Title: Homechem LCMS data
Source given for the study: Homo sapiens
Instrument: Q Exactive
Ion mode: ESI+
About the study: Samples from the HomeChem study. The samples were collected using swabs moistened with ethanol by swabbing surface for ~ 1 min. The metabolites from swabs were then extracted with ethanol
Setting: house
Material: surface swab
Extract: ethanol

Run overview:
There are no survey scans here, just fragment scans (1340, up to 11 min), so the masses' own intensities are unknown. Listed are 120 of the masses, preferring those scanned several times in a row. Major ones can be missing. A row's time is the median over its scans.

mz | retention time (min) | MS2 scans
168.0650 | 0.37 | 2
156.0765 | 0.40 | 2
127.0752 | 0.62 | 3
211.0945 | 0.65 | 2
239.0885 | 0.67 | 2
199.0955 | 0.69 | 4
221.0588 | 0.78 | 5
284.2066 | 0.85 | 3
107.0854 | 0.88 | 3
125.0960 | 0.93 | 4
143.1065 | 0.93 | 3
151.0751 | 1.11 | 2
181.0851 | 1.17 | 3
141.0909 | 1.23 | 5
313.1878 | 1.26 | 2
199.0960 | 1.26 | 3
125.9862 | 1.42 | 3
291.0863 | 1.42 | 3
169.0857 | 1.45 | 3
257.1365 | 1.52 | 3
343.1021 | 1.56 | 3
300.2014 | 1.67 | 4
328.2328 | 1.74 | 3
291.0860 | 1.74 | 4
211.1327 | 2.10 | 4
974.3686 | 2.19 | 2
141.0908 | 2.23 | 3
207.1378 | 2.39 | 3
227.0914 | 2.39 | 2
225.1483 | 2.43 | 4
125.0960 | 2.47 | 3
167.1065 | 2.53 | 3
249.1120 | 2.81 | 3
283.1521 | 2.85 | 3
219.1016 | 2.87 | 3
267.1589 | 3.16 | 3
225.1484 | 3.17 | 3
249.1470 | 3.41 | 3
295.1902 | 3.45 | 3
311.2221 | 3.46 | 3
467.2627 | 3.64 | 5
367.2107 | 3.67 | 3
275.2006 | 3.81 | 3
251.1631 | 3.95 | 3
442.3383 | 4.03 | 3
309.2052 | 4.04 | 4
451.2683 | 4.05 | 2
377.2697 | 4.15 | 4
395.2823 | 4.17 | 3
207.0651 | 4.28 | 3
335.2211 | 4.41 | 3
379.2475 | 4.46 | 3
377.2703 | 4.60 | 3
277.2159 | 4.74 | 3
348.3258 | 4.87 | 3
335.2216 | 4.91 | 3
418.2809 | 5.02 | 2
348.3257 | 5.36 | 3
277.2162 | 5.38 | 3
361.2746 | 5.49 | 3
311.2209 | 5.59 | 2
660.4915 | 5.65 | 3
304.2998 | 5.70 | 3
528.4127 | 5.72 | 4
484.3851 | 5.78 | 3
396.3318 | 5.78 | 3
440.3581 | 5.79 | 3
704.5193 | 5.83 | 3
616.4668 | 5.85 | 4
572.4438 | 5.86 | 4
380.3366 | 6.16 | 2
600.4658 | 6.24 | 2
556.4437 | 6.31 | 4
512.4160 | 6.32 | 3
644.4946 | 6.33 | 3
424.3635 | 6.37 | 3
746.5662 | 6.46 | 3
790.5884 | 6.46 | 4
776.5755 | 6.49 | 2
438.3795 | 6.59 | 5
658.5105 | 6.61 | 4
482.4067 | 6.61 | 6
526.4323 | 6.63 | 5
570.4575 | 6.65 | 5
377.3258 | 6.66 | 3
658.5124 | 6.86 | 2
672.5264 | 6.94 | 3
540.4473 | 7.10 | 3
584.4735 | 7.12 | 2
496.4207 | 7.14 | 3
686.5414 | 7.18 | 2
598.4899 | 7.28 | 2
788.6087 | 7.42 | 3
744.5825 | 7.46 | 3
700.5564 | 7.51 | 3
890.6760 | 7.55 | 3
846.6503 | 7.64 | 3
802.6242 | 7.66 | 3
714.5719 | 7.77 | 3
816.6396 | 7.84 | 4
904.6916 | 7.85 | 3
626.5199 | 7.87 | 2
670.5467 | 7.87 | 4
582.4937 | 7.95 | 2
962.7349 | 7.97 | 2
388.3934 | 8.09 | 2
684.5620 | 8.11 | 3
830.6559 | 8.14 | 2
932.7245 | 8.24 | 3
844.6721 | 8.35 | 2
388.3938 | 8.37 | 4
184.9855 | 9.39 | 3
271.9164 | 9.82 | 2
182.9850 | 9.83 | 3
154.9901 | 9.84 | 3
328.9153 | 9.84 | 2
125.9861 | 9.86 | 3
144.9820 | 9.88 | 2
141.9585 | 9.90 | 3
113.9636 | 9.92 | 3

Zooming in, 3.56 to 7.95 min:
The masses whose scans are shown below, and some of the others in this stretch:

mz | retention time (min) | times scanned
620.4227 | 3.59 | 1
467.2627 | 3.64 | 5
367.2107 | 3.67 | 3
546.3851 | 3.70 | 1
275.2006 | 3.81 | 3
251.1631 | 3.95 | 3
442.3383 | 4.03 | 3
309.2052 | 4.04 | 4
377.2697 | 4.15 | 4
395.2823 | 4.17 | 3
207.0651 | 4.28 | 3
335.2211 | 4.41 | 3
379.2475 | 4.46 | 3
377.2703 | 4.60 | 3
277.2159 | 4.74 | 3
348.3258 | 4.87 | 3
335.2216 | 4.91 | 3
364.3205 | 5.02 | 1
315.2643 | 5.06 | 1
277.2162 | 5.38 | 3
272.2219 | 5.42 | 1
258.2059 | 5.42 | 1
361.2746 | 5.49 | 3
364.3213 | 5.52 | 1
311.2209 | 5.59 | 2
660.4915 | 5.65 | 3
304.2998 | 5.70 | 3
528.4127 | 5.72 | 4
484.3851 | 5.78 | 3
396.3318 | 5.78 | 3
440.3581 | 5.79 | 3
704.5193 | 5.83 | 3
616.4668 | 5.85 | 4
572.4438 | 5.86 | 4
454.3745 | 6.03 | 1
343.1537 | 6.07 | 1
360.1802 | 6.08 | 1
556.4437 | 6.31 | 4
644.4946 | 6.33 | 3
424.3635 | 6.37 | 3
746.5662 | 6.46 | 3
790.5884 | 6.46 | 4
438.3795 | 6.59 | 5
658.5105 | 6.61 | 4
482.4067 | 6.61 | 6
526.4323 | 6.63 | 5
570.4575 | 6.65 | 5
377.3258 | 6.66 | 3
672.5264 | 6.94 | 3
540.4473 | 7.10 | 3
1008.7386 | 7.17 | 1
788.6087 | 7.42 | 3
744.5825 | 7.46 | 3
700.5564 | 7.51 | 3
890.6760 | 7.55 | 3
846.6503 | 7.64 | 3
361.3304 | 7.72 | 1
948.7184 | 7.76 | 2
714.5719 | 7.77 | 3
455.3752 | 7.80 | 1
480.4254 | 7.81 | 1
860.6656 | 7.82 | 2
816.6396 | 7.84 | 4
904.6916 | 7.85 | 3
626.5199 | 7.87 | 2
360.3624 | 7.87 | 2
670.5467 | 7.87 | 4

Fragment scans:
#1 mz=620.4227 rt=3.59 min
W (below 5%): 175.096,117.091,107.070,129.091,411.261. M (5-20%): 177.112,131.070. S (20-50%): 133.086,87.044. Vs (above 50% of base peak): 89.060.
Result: Likely formula C28H58O13 ([M+NH4]+, ion C28H62NO13+). (p = 0.94). Likely class: Organooxygen compounds.
Assigned peaks:
  87.044 = C4H7O2+
  89.060 = C4H9O2+
  131.070 = C6H11O3+
  133.086 = C6H13O3+
  177.112 = C8H17O4+

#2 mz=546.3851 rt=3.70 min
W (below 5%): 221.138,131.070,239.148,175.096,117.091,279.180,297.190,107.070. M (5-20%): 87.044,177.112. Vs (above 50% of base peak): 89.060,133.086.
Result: Likely formula C25H52O11 ([M+NH4]+, ion C25H56NO11+). (p = 0.96). Likely class: Organooxygen compounds.
Chance of each structure for C25H52O11 [M+NH4]+:
  0.11 CC(CO)OCC(C)OCC(C)OCC(C)OCC(C)OCCOCCOCCOCCOCCO (in silico)
  0.05 CC(O)COC(C)COC(C)COC(C)COC(C)COCCOCCOCCOCCOCCO (in silico)
  0.84 not listed
Assigned peaks:
  87.044 = C4H7O2+
  89.060 = C4H9O2+
  133.086 = C6H13O3+
  177.112 = C8H17O4+
  221.138 = C10H21O5+

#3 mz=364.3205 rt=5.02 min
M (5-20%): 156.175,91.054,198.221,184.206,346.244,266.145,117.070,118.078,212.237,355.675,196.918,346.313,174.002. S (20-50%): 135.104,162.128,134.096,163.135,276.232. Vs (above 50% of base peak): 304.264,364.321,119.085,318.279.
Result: Composition C23H42NO2+; not identified further. (p = 1.00).
Assigned peaks:
  91.054 = C7H7+
  117.070 = C9H9+
  119.085 = C9H11+
  134.096 = C9H12N+
  135.104 = C9H13N+•
  156.175 = C10H22N+
  162.128 = C11H16N+
  163.135 = C11H17N+•
  184.206 = C12H26N+
  198.221 = C13H28N+
  212.237 = C14H30N+
  276.232 = C18H30NO+ (loss of C5H12O)
  304.264 = C20H34NO+ (loss of C3H8O)
  318.279 = C21H36NO+ (loss of C2H6O)
  364.321 = C23H42NO2+ (precursor)

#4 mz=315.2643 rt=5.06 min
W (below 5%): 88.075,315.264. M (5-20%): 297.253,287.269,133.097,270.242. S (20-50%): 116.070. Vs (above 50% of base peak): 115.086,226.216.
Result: Likely formula C17H34N2O3 ([M+H]+, ion C17H35N2O3+). (p = 0.90).
Assigned peaks:
  115.086 = C5H11N2O+
  116.070 = C5H10NO2+
  133.097 = C5H13N2O2+
  226.216 = C14H28NO+ (loss of C3H7NO2)
  270.242 = C16H32NO2+ (loss of CH3NO)
  287.269 = C16H35N2O2+ (loss of CO)
  297.253 = C17H33N2O2+ (loss of H2O)
  315.264 = C17H35N2O3+ (precursor)

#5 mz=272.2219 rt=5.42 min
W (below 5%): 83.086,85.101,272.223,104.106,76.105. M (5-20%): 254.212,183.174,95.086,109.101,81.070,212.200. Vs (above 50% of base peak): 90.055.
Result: C15H29NO3, [M+H]+, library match (level 2). SMILES CCCCCCCCCCCC(=O)NC(C)C(=O)O Alternative with the same formula: N-Dodecanoyl-N-methylglycine.
Assigned peaks:
  81.070 = C6H9+
  83.086 = C6H11+
  85.101 = C6H13+
  90.055 = C3H8NO2+
  95.086 = C7H11+
  109.101 = C8H13+
  183.174 = C12H23O+ (loss of C3H7NO2)
  272.223 = C15H30NO3+ (precursor)

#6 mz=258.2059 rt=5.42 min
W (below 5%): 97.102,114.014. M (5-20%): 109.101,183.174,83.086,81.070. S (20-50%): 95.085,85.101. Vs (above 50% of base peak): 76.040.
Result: Formula C14H27NO3, ion [M+H]+. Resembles N-Lauroylglycine (CCCCCCCCCCCC(=O)NCC(=O)O) but not peak for peak; possibly an isomer. Chain isomers are possible.
Assigned peaks:
  76.040 = C2H6NO2+
  81.070 = C6H9+
  83.086 = C6H11+
  85.101 = C6H13+
  95.085 = C7H11+
  109.101 = C8H13+
  183.174 = C12H23O+ (loss of C2H5NO2)

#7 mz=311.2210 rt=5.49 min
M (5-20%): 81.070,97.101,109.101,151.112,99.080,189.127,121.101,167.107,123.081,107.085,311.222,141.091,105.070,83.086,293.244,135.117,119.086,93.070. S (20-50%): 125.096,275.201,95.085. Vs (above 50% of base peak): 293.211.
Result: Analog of FA 18:2;O; mass difference +13.9793, +O -H2. (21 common, 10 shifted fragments) So [M+H]+ of C18H30O4. The scaffold is a hypothesis.
Assigned peaks:
  81.070 = C6H9+
  83.086 = C6H11+
  93.070 = C7H9+
  95.085 = C7H11+
  97.101 = C7H13+
  99.080 = C6H11O+
  105.070 = C8H9+
  107.085 = C8H11+
  109.101 = C8H13+
  119.086 = C9H11+
  121.101 = C9H13+
  123.081 = C8H11O+
  135.117 = C10H15+
  141.091 = C8H13O2+
  151.112 = C10H15O+
  167.107 = C10H15O2+
  275.201 = C18H27O2+ (loss of 2 H2O)
  293.211 = C18H29O3+ (loss of H2O)
  311.222 = C18H31O4+ (precursor)

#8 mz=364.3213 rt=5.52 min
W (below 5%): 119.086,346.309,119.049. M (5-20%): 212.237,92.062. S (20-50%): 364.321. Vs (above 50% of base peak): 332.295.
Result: Tentative composition C23H42NO2+. (p = 0.80).
Assigned peaks:
  212.237 = C14H30N+
  332.295 = C22H38NO+ (loss of CH4O)
  364.321 = C23H42NO2+ (precursor)

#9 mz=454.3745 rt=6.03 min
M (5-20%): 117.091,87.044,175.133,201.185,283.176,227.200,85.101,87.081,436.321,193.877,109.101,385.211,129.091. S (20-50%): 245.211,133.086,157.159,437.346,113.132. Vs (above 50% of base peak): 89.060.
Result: Likely formula C23H48O7 ([M+NH4]+, ion C23H52NO7+). (p = 0.97).
Assigned peaks:
  85.101 = C6H13+
  87.044 = C4H7O2+
  87.081 = C5H11O+
  89.060 = C4H9O2+
  109.101 = C8H13+
  113.132 = C8H17+
  117.091 = C6H13O2+
  129.091 = C7H13O2+
  133.086 = C6H13O3+
  157.159 = C10H21O+
  175.133 = C9H19O3+
  201.185 = C12H25O2+
  227.200 = C14H27O2+
  245.211 = C14H29O3+
  283.176 = C12H27O7+
  437.346 = C23H49O7+ (loss of NH3)

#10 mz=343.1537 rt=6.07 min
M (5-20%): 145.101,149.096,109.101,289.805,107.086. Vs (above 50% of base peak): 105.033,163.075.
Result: Composition C20H23O5+; not identified further. (p = 1.00). Likely class: Benzene and substituted derivatives.
Assigned peaks:
  105.033 = C7H5O+
  107.086 = C8H11+
  109.101 = C8H13+
  145.101 = C11H13+
  149.096 = C10H13O+
  163.075 = C10H11O2+

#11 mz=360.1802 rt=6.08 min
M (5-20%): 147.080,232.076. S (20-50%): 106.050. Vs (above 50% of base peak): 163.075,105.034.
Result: Composition C20H26NO5+; not identified further. (p = 0.99). Likely class: Benzene and substituted derivatives.
Assigned peaks:
  105.034 = C7H5O+
  147.080 = C10H11O+
  163.075 = C10H11O2+

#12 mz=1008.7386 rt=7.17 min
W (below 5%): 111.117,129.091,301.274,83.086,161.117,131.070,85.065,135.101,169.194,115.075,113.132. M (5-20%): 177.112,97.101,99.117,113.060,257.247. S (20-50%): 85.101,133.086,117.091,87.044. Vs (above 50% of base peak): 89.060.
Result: Likely formula C50H102O18 ([M+NH4]+, ion C50H106NO18+). (p = 0.91).
Chance of each structure for C50H102O18 [M+NH4]+:
  0.53 CCCCCCCCCCCCCCCCOCCOCCOCCOCCOCCOCCOCCOCCOCCOCCOCCOCCOCCOCCOCCOCCOCCO
  0.47 not listed
Assigned peaks:
  83.086 = C6H11+
  85.101 = C6H13+
  87.044 = C4H7O2+
  89.060 = C4H9O2+
  97.101 = C7H13+
  99.117 = C7H15+
  111.117 = C8H15+
  113.060 = C6H9O2+
  117.091 = C6H13O2+
  129.091 = C7H13O2+
  133.086 = C6H13O3+
  177.112 = C8H17O4+
  257.247 = C16H33O2+
  301.274 = C18H37O3+

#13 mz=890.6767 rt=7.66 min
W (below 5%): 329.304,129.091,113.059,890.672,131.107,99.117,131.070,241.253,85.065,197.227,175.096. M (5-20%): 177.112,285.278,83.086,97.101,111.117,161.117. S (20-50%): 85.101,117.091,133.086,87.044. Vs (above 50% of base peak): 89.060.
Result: [M+NH4]+ of C45H92O15; a weak lead is CCCCCCCCCCCCCCCCCOCCOCCOCCOCCOCCOCCOCCOCCOCCOCCOCCOCCOCCOCCO or something close to it. (p = 0.51). Likely class: Organooxygen compounds.
Assigned peaks:
  83.086 = C6H11+
  85.101 = C6H13+
  87.044 = C4H7O2+
  89.060 = C4H9O2+
  97.101 = C7H13+
  111.117 = C8H15+
  117.091 = C6H13O2+
  133.086 = C6H13O3+
  161.117 = C8H17O3+
  177.112 = C8H17O4+
  285.278 = C18H37O2+
  329.304 = C20H41O3+
  890.672 = C45H96NO15+ (precursor)

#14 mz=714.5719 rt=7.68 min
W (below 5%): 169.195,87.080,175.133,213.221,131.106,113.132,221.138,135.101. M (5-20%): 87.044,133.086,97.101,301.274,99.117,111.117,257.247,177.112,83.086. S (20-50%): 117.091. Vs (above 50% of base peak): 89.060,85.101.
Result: [M+NH4]+ of C37H76O11; a weak lead is CCCCCCCCCCCCCCCCCOCCOCCOCCOCCOCCOCCOCCOCCOCCOCCO or something close to it. (p = 0.52). Likely class: Organooxygen compounds.
Assigned peaks:
  83.086 = C6H11+
  85.101 = C6H13+
  87.044 = C4H7O2+
  87.080 = C5H11O+
  97.101 = C7H13+
  99.117 = C7H15+
  111.117 = C8H15+
  117.091 = C6H13O2+
  169.195 = C12H25+
  175.133 = C9H19O3+
  213.221 = C14H29O+
  257.247 = C16H33O2+
  301.274 = C18H37O3+

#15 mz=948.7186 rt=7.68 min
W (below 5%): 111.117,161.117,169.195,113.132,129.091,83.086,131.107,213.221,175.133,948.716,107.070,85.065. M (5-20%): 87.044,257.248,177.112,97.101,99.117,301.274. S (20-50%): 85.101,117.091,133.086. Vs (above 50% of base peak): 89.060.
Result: Likely formula C48H98O16 ([M+NH4]+, ion C48H102NO16+). (p = 0.87).
Chance of each structure for C48H98O16 [M+NH4]+:
  0.48 CCCCCCCCCCCCCCCCCCOCCOCCOCCOCCOCCOCCOCCOCCOCCOCCOCCOCCOCCOCCOCCO
  0.52 not listed
Assigned peaks:
  85.101 = C6H13+
  87.044 = C4H7O2+
  89.060 = C4H9O2+
  97.101 = C7H13+
  99.117 = C7H15+
  111.117 = C8H15+
  113.132 = C8H17+
  117.091 = C6H13O2+
  133.086 = C6H13O3+
  161.117 = C8H17O3+
  169.195 = C12H25+
  177.112 = C8H17O4+
  257.248 = C16H33O2+
  301.274 = C18H37O3+
  948.716 = C48H102NO16+ (precursor)

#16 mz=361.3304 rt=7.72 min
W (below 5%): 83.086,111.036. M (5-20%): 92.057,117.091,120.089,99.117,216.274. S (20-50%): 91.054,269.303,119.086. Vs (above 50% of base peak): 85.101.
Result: Likely formula C21H44O4 ([M+H]+, ion C21H45O4+). This scan alone may not settle the call. (p = 0.87).
Chance of each structure for C21H44O4 [M+H]+:
  0.14 2-[2-(2-pentadecoxyethoxy)ethoxy]ethanol, CCCCCCCCCCCCCCCOCCOCCOCCO
  0.03 1-[1-(1-dodecoxypropan-2-yloxy)propan-2-yloxy]propan-2-ol, CCCCCCCCCCCCOCC(C)OCC(C)OCC(C)O
  0.83 not listed
Assigned peaks:
  83.086 = C6H11+
  85.101 = C6H13+
  91.054 = C7H7+
  99.117 = C7H15+
  117.091 = C6H13O2+
  119.086 = C9H11+

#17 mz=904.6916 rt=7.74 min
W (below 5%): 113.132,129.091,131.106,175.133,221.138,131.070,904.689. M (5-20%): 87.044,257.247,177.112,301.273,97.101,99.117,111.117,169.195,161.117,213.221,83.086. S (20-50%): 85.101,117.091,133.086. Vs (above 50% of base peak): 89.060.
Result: Likely formula C46H94O15 ([M+NH4]+, ion C46H98NO15+). (p = 0.75).
Assigned peaks:
  83.086 = C6H11+
  85.101 = C6H13+
  87.044 = C4H7O2+
  89.060 = C4H9O2+
  97.101 = C7H13+
  99.117 = C7H15+
  111.117 = C8H15+
  117.091 = C6H13O2+
  133.086 = C6H13O3+
  161.117 = C8H17O3+
  169.195 = C12H25+
  177.112 = C8H17O4+
  213.221 = C14H29O+
  257.247 = C16H33O2+
  301.273 = C18H37O3+
  904.689 = C46H98NO15+ (precursor)

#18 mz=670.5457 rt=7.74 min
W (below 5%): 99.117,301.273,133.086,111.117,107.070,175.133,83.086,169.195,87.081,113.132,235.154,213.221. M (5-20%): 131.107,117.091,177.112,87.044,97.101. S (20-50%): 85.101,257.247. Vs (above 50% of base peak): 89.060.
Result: [M+NH4]+ of C35H72O10; a weak lead is CCCCCCCCCCCCCCOCC(C)OCC(C)OCC(C)OCCOCCOCCOCCOCCOCCO or something close to it. (p = 0.52). Likely class: Organooxygen compounds.
Assigned peaks:
  85.101 = C6H13+
  87.044 = C4H7O2+
  97.101 = C7H13+
  99.117 = C7H15+
  117.091 = C6H13O2+
  131.107 = C7H15O2+
  257.247 = C16H33O2+
  301.273 = C18H37O3+

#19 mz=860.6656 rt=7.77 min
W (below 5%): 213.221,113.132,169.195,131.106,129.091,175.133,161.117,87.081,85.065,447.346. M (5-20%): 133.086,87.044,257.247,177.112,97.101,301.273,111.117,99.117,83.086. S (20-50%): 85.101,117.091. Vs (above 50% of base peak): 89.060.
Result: [M+NH4]+ of C44H90O14; a weak lead is CCCCCCCCCCCCCCCCCCOCCOCCOCCOCCOCCOCCOCCOCCOCCOCCOCCOCCOCCO or something close to it. (p = 0.52). Likely class: Organooxygen compounds.
Assigned peaks:
  83.086 = C6H11+
  85.101 = C6H13+
  87.044 = C4H7O2+
  89.060 = C4H9O2+
  97.101 = C7H13+
  99.117 = C7H15+
  111.117 = C8H15+
  117.091 = C6H13O2+
  133.086 = C6H13O3+
  177.112 = C8H17O4+
  213.221 = C14H29O+
  257.247 = C16H33O2+
  301.273 = C18H37O3+

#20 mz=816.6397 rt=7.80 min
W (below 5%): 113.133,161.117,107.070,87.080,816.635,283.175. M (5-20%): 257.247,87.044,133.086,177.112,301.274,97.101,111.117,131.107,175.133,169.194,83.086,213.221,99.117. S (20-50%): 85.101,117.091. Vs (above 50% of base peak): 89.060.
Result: [M+NH4]+ of C42H86O13; a weak lead is CCCCCCCCCCCCCOCCOCCOCCOCCOCCOCCOCCOCCOCCOCCOCCOCCOCCCCC or something close to it. (p = 0.52).
Assigned peaks:
  83.086 = C6H11+
  85.101 = C6H13+
  87.044 = C4H7O2+
  89.060 = C4H9O2+
  97.101 = C7H13+
  99.117 = C7H15+
  111.117 = C8H15+
  113.133 = C8H17+
  117.091 = C6H13O2+
  131.107 = C7H15O2+
  133.086 = C6H13O3+
  161.117 = C8H17O3+
  169.194 = C12H25+
  175.133 = C9H19O3+
  177.112 = C8H17O4+
  213.221 = C14H29O+
  257.247 = C16H33O2+
  301.274 = C18H37O3+
  816.635 = C42H90NO13+ (precursor)

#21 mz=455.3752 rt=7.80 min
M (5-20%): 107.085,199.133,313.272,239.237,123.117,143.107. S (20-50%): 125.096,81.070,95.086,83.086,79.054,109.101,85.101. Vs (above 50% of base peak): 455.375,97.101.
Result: Low-mass fragments fit 143.107 C8H15O2+, 125.096 C8H13O+, 123.117 C9H15+, 109.101 C8H13+, 107.085 C8H11+, 97.101 C7H13+, 95.086 C7H11+, 85.101 C6H13+, 83.086 C6H11+, 81.070 C6H9+, 79.054 C6H7+. No formula scored well. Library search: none.

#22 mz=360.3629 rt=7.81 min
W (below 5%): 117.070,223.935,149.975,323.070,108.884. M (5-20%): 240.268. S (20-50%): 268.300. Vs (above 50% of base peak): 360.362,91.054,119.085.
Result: [M]+ of C25H46N; a weak lead is (4-ethylphenyl)methyl-dimethyl-tetradecylazanium, CCCCCCCCCCCCCC[N+](C)(C)Cc1ccc(CC)cc1 or something close to it. (p = 0.51).
Chance of each structure for C25H46N [M]+:
  0.49 (4-ethylphenyl)methyl-dimethyl-tetradecylazanium, CCCCCCCCCCCCCC[N+](C)(C)Cc1ccc(CC)cc1
  0.13 Cetalkonium, CCCCCCCCCCCCCCCC[N+](C)(C)Cc1ccccc1
  0.38 not listed
Assigned peaks:
  91.054 = C7H7+
  119.085 = C9H11+
  240.268 = C16H34N+
  268.300 = C18H38N+ (loss of C7H8)
  360.362 = C25H46N+ (precursor)

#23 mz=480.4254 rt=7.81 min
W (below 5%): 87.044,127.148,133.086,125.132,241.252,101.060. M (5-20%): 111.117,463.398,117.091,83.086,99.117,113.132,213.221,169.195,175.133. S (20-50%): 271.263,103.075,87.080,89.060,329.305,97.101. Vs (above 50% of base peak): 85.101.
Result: Likely formula C26H54O6 ([M+NH4]+, ion C26H58NO6+). (p = 0.89). Likely class: Organooxygen compounds.
Chance of each structure for C26H54O6 [M+NH4]+:
  0.10 CCCCCCCCCCCCOCCOCC(C)OCC(C)OCC(C)OCC(C)O (in silico)
  0.90 not listed
Assigned peaks:
  83.086 = C6H11+
  85.101 = C6H13+
  87.044 = C4H7O2+
  87.080 = C5H11O+
  97.101 = C7H13+
  99.117 = C7H15+
  103.075 = C5H11O2+
  111.117 = C8H15+
  113.132 = C8H17+
  117.091 = C6H13O2+
  127.148 = C9H19+
  169.195 = C12H25+
  175.133 = C9H19O3+
  213.221 = C14H29O+
  463.398 = C26H55O6+ (loss of NH3)

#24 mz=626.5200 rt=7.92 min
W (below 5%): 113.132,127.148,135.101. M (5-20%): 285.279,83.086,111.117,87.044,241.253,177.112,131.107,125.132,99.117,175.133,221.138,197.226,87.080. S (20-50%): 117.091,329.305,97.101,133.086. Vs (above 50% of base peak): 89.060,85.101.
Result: Likely formula C33H68O9 ([M+NH4]+, ion C33H72NO9+). (p = 0.99). Likely class: Organooxygen compounds.
Assigned peaks:
  83.086 = C6H11+
  85.101 = C6H13+
  87.044 = C4H7O2+
  87.080 = C5H11O+
  97.101 = C7H13+
  99.117 = C7H15+
  111.117 = C8H15+
  113.132 = C8H17+
  117.091 = C6H13O2+
  125.132 = C9H17+
  127.148 = C9H19+
  131.107 = C7H15O2+
  175.133 = C9H19O3+
  197.226 = C14H29+
  241.253 = C16H33O+
  285.279 = C18H37O2+
  329.305 = C20H41O3+

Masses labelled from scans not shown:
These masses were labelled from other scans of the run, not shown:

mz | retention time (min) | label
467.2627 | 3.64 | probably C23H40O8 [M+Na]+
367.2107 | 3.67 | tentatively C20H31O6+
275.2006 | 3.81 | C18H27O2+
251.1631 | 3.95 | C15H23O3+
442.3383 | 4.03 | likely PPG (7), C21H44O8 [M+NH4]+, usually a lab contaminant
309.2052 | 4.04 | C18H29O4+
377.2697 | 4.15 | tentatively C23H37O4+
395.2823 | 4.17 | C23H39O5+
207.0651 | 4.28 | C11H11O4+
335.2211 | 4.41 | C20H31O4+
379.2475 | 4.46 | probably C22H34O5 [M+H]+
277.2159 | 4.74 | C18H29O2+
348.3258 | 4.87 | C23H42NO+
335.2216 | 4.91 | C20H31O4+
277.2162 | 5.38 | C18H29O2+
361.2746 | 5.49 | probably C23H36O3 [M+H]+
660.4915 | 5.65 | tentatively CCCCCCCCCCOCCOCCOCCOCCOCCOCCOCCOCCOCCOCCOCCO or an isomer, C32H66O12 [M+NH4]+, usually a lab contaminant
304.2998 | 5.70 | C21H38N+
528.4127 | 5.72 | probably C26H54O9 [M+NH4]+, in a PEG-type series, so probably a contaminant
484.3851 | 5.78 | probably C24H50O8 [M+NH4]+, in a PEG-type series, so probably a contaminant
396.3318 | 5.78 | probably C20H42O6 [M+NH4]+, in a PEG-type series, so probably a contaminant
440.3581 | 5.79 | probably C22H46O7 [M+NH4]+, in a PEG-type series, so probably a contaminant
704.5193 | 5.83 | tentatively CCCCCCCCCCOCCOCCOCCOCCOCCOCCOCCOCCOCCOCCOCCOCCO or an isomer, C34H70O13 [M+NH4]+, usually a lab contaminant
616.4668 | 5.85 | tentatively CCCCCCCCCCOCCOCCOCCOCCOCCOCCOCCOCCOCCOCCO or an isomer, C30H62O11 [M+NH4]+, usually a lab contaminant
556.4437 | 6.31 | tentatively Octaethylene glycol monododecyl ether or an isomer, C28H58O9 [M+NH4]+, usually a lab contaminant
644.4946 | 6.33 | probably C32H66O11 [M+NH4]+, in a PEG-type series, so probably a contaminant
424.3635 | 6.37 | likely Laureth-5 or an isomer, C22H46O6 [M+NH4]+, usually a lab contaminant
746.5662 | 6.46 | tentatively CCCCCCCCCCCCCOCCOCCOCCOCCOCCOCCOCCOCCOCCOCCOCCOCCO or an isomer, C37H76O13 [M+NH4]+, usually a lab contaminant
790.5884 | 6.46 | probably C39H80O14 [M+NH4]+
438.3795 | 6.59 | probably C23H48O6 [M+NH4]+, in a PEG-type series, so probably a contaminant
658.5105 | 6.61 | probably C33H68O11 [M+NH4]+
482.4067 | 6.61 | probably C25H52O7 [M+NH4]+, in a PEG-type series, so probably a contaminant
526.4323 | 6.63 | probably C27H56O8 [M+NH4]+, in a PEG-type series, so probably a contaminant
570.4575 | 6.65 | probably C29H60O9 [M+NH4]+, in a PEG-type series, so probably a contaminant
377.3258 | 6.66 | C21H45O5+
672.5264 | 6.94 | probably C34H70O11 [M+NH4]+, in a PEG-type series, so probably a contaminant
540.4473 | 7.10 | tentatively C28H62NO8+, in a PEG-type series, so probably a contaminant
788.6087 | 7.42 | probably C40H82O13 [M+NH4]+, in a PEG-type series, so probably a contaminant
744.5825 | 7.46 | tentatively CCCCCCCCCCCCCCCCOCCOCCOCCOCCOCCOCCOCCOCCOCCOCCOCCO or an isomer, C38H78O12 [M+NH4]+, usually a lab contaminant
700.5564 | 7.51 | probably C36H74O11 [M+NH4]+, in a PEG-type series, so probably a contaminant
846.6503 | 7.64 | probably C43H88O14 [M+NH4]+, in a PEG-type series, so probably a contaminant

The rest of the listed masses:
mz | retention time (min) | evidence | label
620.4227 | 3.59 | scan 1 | probably C28H58O13 [M+NH4]+
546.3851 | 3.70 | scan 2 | probably C25H52O11 [M+NH4]+, in a PEG-type series, so probably a contaminant
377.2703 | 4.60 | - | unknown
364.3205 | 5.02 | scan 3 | C23H42NO2+
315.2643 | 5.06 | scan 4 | probably C17H34N2O3 [M+H]+
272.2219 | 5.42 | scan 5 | putatively CCCCCCCCCCCC(=O)NC(C)C(=O)O or an isomer, C15H29NO3 [M+H]+
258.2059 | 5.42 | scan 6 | tentatively N-Lauroylglycine or an isomer, C14H27NO3 [M+H]+
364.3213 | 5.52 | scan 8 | tentatively C23H42NO2+
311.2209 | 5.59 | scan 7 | probably C18H30O4 [M+H]+
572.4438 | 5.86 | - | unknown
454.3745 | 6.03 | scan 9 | probably C23H48O7 [M+NH4]+
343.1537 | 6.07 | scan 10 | C20H23O5+
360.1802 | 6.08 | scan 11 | C20H26NO5+
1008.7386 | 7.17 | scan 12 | probably C50H102O18 [M+NH4]+, in a PEG-type series, so probably a contaminant
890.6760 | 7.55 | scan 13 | tentatively CCCCCCCCCCCCCCCCCOCCOCCOCCOCCOCCOCCOCCOCCOCCOCCOCCOCCOCCOCCO or an isomer, C45H92O15 [M+NH4]+, usually a lab contaminant
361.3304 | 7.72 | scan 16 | probably C21H44O4 [M+H]+
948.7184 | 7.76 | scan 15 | probably C48H98O16 [M+NH4]+, in a PEG-type series, so probably a contaminant
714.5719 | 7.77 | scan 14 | tentatively CCCCCCCCCCCCCCCCCOCCOCCOCCOCCOCCOCCOCCOCCOCCOCCO or an isomer, C37H76O11 [M+NH4]+, usually a lab contaminant
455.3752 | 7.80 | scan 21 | unknown
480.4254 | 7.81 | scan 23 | probably C26H54O6 [M+NH4]+, in a PEG-type series, so probably a contaminant
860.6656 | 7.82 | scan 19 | tentatively CCCCCCCCCCCCCCCCCCOCCOCCOCCOCCOCCOCCOCCOCCOCCOCCOCCOCCOCCO or an isomer, C44H90O14 [M+NH4]+, usually a lab contaminant
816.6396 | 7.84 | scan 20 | tentatively CCCCCCCCCCCCCOCCOCCOCCOCCOCCOCCOCCOCCOCCOCCOCCOCCOCCCCC or an isomer, C42H86O13 [M+NH4]+, usually a lab contaminant
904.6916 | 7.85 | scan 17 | probably C46H94O15 [M+NH4]+, in a PEG-type series, so probably a contaminant
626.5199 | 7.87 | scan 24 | probably C33H68O9 [M+NH4]+, in a PEG-type series, so probably a contaminant
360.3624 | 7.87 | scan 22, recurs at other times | tentatively (4-ethylphenyl)methyl-dimethyl-tetradecylazanium or an isomer, C25H46N [M]+, usually a lab contaminant (perhaps background, or a peak's tail)
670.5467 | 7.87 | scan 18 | tentatively CCCCCCCCCCCCCCOCC(C)OCC(C)OCC(C)OCCOCCOCCOCCOCCOCCO or an isomer, C35H72O10 [M+NH4]+, usually a lab contaminant